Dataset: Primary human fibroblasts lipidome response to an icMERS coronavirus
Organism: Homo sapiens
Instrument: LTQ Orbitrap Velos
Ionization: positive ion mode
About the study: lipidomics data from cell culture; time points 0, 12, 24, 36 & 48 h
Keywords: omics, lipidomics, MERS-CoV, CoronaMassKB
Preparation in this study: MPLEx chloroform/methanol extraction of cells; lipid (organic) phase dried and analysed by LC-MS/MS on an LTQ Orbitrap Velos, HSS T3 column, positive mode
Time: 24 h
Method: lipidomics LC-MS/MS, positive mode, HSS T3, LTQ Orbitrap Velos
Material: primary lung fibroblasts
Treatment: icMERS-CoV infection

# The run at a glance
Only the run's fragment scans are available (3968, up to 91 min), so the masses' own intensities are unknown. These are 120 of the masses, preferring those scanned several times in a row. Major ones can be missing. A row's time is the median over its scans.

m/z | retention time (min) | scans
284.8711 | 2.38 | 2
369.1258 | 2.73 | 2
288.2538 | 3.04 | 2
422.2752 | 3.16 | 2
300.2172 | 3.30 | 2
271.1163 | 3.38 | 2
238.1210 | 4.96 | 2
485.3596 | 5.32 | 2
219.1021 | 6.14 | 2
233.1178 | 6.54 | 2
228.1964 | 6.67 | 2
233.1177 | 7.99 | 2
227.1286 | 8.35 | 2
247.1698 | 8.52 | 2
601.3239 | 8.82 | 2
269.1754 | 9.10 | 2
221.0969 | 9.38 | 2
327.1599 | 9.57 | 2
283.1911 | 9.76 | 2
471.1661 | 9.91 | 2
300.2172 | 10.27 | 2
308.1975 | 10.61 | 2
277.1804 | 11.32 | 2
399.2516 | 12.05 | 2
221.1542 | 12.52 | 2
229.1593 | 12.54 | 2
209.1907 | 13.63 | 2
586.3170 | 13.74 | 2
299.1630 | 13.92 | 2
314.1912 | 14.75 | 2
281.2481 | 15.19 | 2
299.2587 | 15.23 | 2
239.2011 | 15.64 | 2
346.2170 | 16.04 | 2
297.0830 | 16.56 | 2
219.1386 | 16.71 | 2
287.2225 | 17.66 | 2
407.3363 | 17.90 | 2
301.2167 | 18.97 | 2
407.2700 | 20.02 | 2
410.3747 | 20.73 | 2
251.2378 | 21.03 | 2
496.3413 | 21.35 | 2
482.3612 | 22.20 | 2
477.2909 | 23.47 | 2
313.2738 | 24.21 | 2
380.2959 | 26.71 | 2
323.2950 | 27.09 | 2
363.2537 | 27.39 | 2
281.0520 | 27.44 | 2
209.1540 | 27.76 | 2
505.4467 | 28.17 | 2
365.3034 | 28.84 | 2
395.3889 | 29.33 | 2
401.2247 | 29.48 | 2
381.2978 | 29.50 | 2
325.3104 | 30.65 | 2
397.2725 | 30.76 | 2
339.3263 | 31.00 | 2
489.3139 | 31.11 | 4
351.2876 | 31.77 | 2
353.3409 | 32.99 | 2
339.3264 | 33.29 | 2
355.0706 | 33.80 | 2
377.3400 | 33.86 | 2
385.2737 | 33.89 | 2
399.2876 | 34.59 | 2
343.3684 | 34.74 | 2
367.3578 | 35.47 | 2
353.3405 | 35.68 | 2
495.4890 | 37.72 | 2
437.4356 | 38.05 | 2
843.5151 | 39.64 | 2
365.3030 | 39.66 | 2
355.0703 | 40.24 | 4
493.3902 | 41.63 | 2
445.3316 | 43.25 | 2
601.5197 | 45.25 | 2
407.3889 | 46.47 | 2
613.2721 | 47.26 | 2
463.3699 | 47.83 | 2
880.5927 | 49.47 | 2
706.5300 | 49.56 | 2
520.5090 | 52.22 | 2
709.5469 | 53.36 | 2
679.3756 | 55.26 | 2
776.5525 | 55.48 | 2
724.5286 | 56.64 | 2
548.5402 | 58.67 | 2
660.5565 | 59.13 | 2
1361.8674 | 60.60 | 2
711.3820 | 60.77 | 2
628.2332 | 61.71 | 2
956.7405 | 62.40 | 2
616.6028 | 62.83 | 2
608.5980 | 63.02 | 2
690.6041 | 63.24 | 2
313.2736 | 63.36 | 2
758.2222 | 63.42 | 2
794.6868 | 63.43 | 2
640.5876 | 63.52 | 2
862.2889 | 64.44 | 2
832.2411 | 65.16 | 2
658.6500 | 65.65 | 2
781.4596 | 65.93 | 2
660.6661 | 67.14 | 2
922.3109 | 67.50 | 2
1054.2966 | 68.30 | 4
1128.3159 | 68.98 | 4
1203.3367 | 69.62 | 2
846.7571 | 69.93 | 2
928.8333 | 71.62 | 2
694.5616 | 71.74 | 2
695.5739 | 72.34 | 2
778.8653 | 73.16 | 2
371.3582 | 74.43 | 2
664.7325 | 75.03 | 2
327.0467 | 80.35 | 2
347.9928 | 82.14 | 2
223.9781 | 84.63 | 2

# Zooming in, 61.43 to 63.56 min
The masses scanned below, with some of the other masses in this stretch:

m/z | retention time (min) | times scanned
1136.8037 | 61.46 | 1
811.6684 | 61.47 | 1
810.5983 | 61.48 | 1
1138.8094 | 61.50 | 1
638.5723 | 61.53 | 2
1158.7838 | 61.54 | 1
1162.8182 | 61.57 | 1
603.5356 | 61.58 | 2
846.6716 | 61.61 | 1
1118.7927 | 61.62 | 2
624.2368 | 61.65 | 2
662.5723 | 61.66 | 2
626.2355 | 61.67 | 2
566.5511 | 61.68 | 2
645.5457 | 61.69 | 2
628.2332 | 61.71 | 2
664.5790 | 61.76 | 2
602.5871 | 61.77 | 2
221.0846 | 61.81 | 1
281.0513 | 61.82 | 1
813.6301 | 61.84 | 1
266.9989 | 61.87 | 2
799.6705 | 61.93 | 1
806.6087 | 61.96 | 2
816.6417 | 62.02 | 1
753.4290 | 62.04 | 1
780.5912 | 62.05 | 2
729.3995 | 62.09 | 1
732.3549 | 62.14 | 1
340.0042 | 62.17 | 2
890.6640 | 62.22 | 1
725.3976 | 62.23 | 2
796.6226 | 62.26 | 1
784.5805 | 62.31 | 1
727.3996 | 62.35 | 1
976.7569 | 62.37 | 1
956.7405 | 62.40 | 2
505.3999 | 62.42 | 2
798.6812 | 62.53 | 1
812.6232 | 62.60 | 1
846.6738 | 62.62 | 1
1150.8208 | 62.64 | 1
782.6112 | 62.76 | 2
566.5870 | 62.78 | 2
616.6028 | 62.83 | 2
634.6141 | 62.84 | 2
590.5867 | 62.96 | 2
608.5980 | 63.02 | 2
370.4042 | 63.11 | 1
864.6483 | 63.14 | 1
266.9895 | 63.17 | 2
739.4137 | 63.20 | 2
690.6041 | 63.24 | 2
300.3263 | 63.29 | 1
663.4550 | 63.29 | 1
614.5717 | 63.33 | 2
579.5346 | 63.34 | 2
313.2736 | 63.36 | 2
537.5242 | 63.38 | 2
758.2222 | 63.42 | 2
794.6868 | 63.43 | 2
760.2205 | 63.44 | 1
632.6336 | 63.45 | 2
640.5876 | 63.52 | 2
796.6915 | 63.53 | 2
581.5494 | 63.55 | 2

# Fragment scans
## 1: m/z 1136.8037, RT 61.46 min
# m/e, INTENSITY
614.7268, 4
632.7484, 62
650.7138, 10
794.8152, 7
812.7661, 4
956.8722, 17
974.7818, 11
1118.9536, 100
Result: Ion formula probably C60H114NO18+. This ion alone may not settle the call. Some main peaks are unassigned, so the spectrum may be mixed.

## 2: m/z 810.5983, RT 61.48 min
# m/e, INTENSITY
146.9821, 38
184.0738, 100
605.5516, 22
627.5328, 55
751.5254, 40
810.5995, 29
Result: Tentatively the lipid PC 38:4 (C46H84NO8P, [M+H]+). This scan alone may not settle the call.
Peak assignments:
  810.5995 precursor
  751.5254 C43H76O8P+
  627.5328 C41H71O4+
  605.5516 C39H73O4+
  184.0738 C5H15NO4P+

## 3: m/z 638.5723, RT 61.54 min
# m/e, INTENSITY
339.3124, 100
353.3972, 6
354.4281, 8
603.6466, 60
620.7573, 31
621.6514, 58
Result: Reads as inorganic or metal-containing ion.

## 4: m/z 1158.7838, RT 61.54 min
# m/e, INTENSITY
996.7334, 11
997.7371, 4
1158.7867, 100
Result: Tentatively CCCCCCCCCCCCCC=CC(O)C(COC1OC(CO)C(O)C(OC2OC(CO)C(O)C(O)C2O)C1OC1OC(CO)C(O)C(O)C1O)NC(=O)CCCCCCCCCCCCCCCCCCCCCCC or a related isomer (C60H113NO18, [M+Na]+).
Structure candidates for C60H113NO18 [M+Na]+, most likely first:
  CCCCCCCCCCCCCC=CC(O)C(COC1OC(CO)C(O)C(OC2OC(CO)C(O)C(O)C2O)C1OC1OC(CO)C(O)C(O)C1O)NC(=O)CCCCCCCCCCCCCCCCCCCCCCC, p=0.33
  CCCCCCCCCCCCCC=CC(O)C(COC1OC(COC2OC(CO)C(OC3OC(CO)C(O)C(O)C3O)C(O)C2O)C(O)C(O)C1O)NC(=O)CCCCCCCCCCCCCCCCCCCCCCC, p=0.09
  CCCCCCCCCCCCCC=CC(O)C(COC1OC(CO)C(OC2OC(CO)C(OC3OC(CO)C(O)C(O)C3O)C(O)C2O)C(O)C1O)NC(=O)CCCCCCCCCCCCCCCCCCCCCCC, p=0.07
  iGb3Cer d18:1/24:0, CCCCCCCCCCCCCC=CC(O)C(COC1OC(CO)C(OC2OC(CO)C(O)C(OC3OC(CO)C(O)C(O)C3O)C2O)C(O)C1O)NC(=O)CCCCCCCCCCCCCCCCCCCCCCC, p=0.05
  other, p=0.46
Peak assignments:
  1158.7867 precursor
  996.7334 C54H103NNaO13+

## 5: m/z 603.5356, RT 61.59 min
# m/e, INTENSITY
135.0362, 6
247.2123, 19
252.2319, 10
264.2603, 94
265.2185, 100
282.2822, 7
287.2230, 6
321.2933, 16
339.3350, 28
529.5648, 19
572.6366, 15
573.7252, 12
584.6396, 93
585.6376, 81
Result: Ion formula probably C39H71O4+. This scan alone may not settle the call. Some main peaks are unassigned, so the spectrum may be mixed.

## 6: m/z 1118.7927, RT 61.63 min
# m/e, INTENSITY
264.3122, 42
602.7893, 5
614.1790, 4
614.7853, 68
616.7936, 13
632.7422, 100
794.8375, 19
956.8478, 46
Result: Ion formula C60H112NO17+; adduct and structure open. This scan alone may not settle the call. Some main peaks are unassigned, so the spectrum may be mixed.

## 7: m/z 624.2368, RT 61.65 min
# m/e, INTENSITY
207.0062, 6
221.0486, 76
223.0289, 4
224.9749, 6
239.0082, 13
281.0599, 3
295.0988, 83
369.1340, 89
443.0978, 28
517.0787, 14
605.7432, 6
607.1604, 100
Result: Reads as siloxane background ion. This scan alone may not settle the call.

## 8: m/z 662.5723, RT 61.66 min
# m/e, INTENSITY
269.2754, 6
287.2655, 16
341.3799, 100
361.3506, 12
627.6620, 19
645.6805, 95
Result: Ion formula probably C41H76NO5+. This scan alone may not settle the call. Some main peaks are unassigned, so the spectrum may be mixed.

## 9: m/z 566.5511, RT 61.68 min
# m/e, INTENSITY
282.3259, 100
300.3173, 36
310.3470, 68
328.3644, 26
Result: Ion formula probably C36H72NO3+. This scan alone may not settle the call.

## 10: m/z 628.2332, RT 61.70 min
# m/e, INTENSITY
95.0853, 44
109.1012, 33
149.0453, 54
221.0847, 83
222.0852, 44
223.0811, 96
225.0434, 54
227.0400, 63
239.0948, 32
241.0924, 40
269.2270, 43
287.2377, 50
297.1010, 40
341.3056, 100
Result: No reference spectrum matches. No confident formula. Low-mass fragments fit 109.1012 C8H13+, 95.0853 C7H11+.

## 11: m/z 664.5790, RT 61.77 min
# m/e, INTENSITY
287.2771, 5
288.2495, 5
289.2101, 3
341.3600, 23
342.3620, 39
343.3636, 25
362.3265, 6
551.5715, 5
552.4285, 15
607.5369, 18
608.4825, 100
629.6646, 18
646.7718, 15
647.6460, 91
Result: Ion formula probably C41H76NO5+. What was isolated is the M+2 isotope of that ion.

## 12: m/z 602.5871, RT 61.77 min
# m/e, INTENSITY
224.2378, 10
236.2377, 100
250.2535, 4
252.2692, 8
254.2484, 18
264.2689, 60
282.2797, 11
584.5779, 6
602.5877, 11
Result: Cer 40:2;O2, C40H77NO3, [M+H-H2O]+; ceramide by its class-specific fragments. Only the total of carbons and double bonds is known.
Peak assignments:
  602.5877 precursor
  584.5779 C40H74NO+
  282.2797 C18H36NO+
  264.2689 C18H34N+
  254.2484 C16H32NO+
  252.2692 C17H34N+
  236.2377 C16H30N+
  224.2378 C15H30N+

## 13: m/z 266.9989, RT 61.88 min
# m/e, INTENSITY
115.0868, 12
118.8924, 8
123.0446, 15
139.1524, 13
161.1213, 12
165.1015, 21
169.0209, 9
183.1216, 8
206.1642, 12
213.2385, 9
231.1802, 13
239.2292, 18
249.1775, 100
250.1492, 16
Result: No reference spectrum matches. No confident formula.

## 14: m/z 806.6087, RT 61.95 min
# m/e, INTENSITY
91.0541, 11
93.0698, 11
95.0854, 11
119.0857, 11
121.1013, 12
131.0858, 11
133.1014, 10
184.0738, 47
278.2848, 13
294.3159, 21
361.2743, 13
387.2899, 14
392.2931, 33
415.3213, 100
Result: Ion formula C47H85NO7P+; adduct and structure open. Likely class: Glycerophospholipids.
Peak assignments:
  415.3213 C27H43O3+
  392.2931 C20H43NO4P+
  387.2899 C25H39O3+
  361.2743 C23H37O3+
  294.3159 C20H40N+
  278.2848 C19H36N+
  184.0738 C5H15NO4P+
  133.1014 C10H13+
  131.0858 C10H11+
  121.1013 C9H13+
  119.0857 C9H11+
  95.0854 C7H11+
  93.0698 C7H9+
  91.0541 C7H7+

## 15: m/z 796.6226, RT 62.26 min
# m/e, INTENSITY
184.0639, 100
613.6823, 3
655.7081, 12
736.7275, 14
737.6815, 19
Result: Ion formula probably C46H87NO7P+.

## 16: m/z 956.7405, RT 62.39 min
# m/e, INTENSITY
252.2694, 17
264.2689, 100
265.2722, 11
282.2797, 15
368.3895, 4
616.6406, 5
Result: Tentatively the lipid Hex2Cer 42:1;O2 (C54H103NO13, [M+H-H2O]+).
Peak assignments:
  616.6406 C42H82NO+
  282.2797 C18H36NO+
  264.2689 C18H34N+
  252.2694 C17H34N+

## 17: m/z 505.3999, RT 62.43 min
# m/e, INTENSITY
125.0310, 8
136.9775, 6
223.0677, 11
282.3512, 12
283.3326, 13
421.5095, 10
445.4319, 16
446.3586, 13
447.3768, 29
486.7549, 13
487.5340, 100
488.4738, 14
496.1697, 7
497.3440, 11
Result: Ion formula probably C30H53N2O4+. This scan alone may not settle the call. Some main peaks are unassigned, so the spectrum may be mixed.

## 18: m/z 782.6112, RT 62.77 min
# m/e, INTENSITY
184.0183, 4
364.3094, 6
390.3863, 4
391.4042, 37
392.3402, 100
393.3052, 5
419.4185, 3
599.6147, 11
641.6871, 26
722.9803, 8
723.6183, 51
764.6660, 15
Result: Ion formula probably C45H85NO7P+. This scan alone may not settle the call.

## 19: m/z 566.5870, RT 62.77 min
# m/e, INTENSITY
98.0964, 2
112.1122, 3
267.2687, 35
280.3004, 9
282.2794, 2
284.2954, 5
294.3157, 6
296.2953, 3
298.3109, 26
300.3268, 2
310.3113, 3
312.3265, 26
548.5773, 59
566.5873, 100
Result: Ion C37H76NO2+, likely [M+H]+ of C37H75NO2; structure open.
Peak assignments:
  566.5873 precursor
  548.5773 C37H74NO+
  312.3265 C20H42NO+
  310.3113 C20H40NO+
  298.3109 C19H40NO+
  296.2953 C19H38NO+
  294.3157 C20H40N+
  284.2954 C18H38NO+
  280.3004 C19H38N+
  267.2687 C18H35O+
  112.1122 C7H14N+

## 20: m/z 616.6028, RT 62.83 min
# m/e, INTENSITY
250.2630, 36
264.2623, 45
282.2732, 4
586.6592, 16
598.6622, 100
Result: Ion formula C41H78NO2+; adduct and structure open. This scan alone may not settle the call. Some main peaks are unassigned, so the spectrum may be mixed.

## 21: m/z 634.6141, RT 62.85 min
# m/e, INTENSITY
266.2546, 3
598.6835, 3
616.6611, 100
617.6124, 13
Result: Ion formula C41H80NO3+; adduct and structure open. This scan alone may not settle the call. Some main peaks are unassigned, so the spectrum may be mixed.

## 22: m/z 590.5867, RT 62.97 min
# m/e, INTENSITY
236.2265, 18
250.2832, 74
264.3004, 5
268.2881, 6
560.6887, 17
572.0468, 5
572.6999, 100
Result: Ion formula C39H76NO2+; adduct and structure open. This scan alone may not settle the call. Some main peaks are unassigned, so the spectrum may be mixed.

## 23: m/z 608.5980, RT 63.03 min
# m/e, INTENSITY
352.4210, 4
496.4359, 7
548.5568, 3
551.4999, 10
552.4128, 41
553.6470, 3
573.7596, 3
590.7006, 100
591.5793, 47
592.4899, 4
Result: Ion formula probably C39H78NO3+.

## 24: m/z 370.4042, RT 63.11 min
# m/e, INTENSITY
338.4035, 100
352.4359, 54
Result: Ion formula C24H52NO+; adduct and structure open. This scan alone may not settle the call. Some main peaks are unassigned, so the spectrum may be mixed.

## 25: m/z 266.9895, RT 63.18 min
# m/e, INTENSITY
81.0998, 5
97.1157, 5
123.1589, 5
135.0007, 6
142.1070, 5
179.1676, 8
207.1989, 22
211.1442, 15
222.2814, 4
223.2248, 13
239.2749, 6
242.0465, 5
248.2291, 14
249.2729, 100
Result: Reads as inorganic or metal-containing ion. This scan alone may not settle the call.

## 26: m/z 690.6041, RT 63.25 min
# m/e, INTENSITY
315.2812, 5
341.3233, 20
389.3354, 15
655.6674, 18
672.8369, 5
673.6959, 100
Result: Ion formula probably C43H80NO5+. Some main peaks are unassigned, so the spectrum may be mixed.

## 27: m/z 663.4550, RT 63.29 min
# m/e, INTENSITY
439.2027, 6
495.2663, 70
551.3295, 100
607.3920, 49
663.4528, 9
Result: Likely Tris(2,4-di-tert-butylphenyl)phosphate, CC(C)(C)c1ccc(OP(=O)(Oc2ccc(C(C)(C)C)cc2C(C)(C)C)Oc2ccc(C(C)(C)C)cc2C(C)(C)C)c(C(C)(C)C)c1 (C42H63O4P, [M+H]+). Likely class: Organic phosphoric acids and derivatives.
Structure candidates for C42H63O4P [M+H]+, most likely first:
  Tris(2,4-di-tert-butylphenyl)phosphate, CC(C)(C)c1ccc(OP(=O)(Oc2ccc(C(C)(C)C)cc2C(C)(C)C)Oc2ccc(C(C)(C)C)cc2C(C)(C)C)c(C(C)(C)C)c1, p=0.80
  tris(3,5-ditert-butylphenyl) phosphate, CC(C)(C)c1cc(OP(=O)(Oc2cc(C(C)(C)C)cc(C(C)(C)C)c2)Oc2cc(C(C)(C)C)cc(C(C)(C)C)c2)cc(C(C)(C)C)c1, p=0.04
  other, p=0.16
Peak assignments:
  663.4528 precursor
  607.3920 C38H56O4P+
  551.3295 C34H48O4P+
  495.2663 C30H40O4P+
  439.2027 C26H32O4P+

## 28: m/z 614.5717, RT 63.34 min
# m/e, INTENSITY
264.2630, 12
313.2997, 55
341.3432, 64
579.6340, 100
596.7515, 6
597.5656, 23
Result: Ion formula probably C37H76NO5+. This scan alone may not settle the call.

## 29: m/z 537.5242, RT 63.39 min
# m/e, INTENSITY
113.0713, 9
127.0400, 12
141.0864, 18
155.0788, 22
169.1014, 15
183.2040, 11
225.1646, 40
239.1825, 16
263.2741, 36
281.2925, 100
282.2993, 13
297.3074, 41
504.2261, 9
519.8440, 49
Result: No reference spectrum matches. No confident formula. Low-mass fragments fit 169.1014 C13H13+, 113.0713 C5H9N2O+.

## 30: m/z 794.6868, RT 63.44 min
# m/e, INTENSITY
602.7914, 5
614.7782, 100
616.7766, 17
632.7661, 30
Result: Ion formula C48H92NO7+; adduct and structure open. This scan alone may not settle the call. Some main peaks are unassigned, so the spectrum may be mixed.

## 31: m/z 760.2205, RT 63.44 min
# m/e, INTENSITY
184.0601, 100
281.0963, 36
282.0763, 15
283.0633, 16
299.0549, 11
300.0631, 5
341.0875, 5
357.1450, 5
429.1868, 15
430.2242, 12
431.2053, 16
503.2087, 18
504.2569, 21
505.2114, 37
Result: Reads as siloxane background ion. This scan alone may not settle the call.

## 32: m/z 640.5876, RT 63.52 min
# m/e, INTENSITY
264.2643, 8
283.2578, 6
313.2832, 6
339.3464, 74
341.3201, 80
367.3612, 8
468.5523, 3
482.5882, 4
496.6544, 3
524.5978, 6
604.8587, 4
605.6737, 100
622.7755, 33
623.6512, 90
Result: Ion formula probably C39H78NO5+. Some main peaks are unassigned, so the spectrum may be mixed.

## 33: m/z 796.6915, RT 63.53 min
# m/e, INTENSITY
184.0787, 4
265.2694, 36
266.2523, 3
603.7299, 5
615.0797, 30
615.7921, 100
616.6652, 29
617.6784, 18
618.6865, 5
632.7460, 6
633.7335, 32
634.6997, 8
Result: Ion formula probably C48H92NO7+. What was isolated is the M+2 isotope of that ion.

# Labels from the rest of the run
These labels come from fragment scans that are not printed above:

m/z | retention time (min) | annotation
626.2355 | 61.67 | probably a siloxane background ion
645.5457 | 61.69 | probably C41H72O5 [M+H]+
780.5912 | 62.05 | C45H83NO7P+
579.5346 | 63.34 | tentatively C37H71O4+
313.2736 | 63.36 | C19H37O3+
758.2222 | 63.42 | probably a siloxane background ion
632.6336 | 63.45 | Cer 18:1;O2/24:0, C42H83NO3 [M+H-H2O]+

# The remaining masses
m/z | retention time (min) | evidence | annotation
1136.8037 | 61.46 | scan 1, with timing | probably [M+H]+ of the molecule that gives 1158.7838 (C60H113NO18)
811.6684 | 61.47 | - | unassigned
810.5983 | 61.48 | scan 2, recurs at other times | tentatively PC 38:4, C46H84NO8P [M+H]+ (perhaps background, or a peak's tail)
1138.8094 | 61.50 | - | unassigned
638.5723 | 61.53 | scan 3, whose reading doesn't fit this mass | unassigned
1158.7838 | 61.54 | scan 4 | tentatively CCCCCCCCCCCCCC=CC(O)C(COC1OC(CO)C(O)C(OC2OC(CO)C(O)C(O)C2O)C1OC1OC(CO)C(O)C(O)C1O)NC(=O)CCCCCCCCCCCCCCCCCCCCCCC or an isomer, C60H113NO18 [M+Na]+
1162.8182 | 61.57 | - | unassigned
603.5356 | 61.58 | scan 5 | tentatively C39H71O4+ (the spectrum may be mixed)
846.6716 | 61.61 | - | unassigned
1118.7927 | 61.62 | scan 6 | probably C60H112NO17+ (the spectrum may be mixed)
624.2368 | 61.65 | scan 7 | probably a siloxane background ion
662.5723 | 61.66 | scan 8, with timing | probably [M+NH4]+ of the molecule that gives 645.5457 (C41H72O5)
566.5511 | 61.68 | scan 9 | tentatively C36H72NO3+
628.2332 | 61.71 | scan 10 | unassigned
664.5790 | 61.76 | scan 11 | perhaps an isotope peak of C41H76NO5+
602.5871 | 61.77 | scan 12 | Cer 40:2;O2, C40H77NO3 [M+H-H2O]+
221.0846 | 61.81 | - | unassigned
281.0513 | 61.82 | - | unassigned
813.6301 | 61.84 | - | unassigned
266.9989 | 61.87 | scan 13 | unassigned
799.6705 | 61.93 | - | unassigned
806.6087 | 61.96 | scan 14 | C47H85NO7P+
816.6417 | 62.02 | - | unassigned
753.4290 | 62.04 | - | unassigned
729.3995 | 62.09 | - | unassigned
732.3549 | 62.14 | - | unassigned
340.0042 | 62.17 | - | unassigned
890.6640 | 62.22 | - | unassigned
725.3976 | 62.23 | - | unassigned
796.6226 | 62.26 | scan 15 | tentatively C46H87NO7P+
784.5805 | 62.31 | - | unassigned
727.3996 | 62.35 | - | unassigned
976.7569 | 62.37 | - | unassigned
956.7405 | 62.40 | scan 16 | tentatively Hex2Cer 42:1;O2, C54H103NO13 [M+H-H2O]+
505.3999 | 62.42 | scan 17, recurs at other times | tentatively C30H53N2O4+ (the spectrum may be mixed) (perhaps background, or a peak's tail)
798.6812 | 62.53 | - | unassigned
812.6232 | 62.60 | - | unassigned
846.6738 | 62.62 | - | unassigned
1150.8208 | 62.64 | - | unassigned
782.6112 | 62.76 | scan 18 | tentatively C45H85NO7P+
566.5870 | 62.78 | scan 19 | probably C37H75NO2 [M+H]+
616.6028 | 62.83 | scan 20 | probably C41H78NO2+ (the spectrum may be mixed)
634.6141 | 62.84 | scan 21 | probably C41H80NO3+ (the spectrum may be mixed)
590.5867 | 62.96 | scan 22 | probably C39H76NO2+ (the spectrum may be mixed)
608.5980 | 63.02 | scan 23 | tentatively C39H78NO3+
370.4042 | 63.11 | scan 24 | probably C24H52NO+ (the spectrum may be mixed)
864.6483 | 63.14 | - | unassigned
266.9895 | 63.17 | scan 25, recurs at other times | probably an inorganic or metal-containing ion (perhaps background, or a peak's tail)
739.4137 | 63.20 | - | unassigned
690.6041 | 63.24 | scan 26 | tentatively C43H80NO5+ (the spectrum may be mixed)
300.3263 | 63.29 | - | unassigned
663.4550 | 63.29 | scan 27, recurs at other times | likely Tris(2,4-di-tert-butylphenyl)phosphate, C42H63O4P [M+H]+, usually a lab contaminant (perhaps background, or a peak's tail)
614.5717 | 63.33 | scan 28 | tentatively C37H76NO5+
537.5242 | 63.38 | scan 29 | unassigned
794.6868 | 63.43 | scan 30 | probably C48H92NO7+ (the spectrum may be mixed)
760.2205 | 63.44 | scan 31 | probably a siloxane background ion
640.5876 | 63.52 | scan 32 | tentatively C39H78NO5+ (the spectrum may be mixed)
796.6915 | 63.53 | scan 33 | perhaps an isotope peak of C48H92NO7+
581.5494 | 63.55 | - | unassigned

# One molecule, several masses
- At 61.54 min, 2 masses probably come from one molecule, tentatively CCCCCCCCCCCCCC=CC(O)C(COC1OC(CO)C(O)C(OC2OC(CO)C(O)C(O)C2O)C1OC1OC(CO)C(O)C(O)C1O)NC(=O)CCCCCCCCCCCCCCCCCCCCCCC or an isomer (C60H113NO18): 1158.7838 [M+Na]+ and 1136.8037 [M+H]+.
- At 61.69 min, 2 masses probably come from one molecule, C41H72O5: 645.5457 [M+H]+ and 662.5723 [M+NH4]+.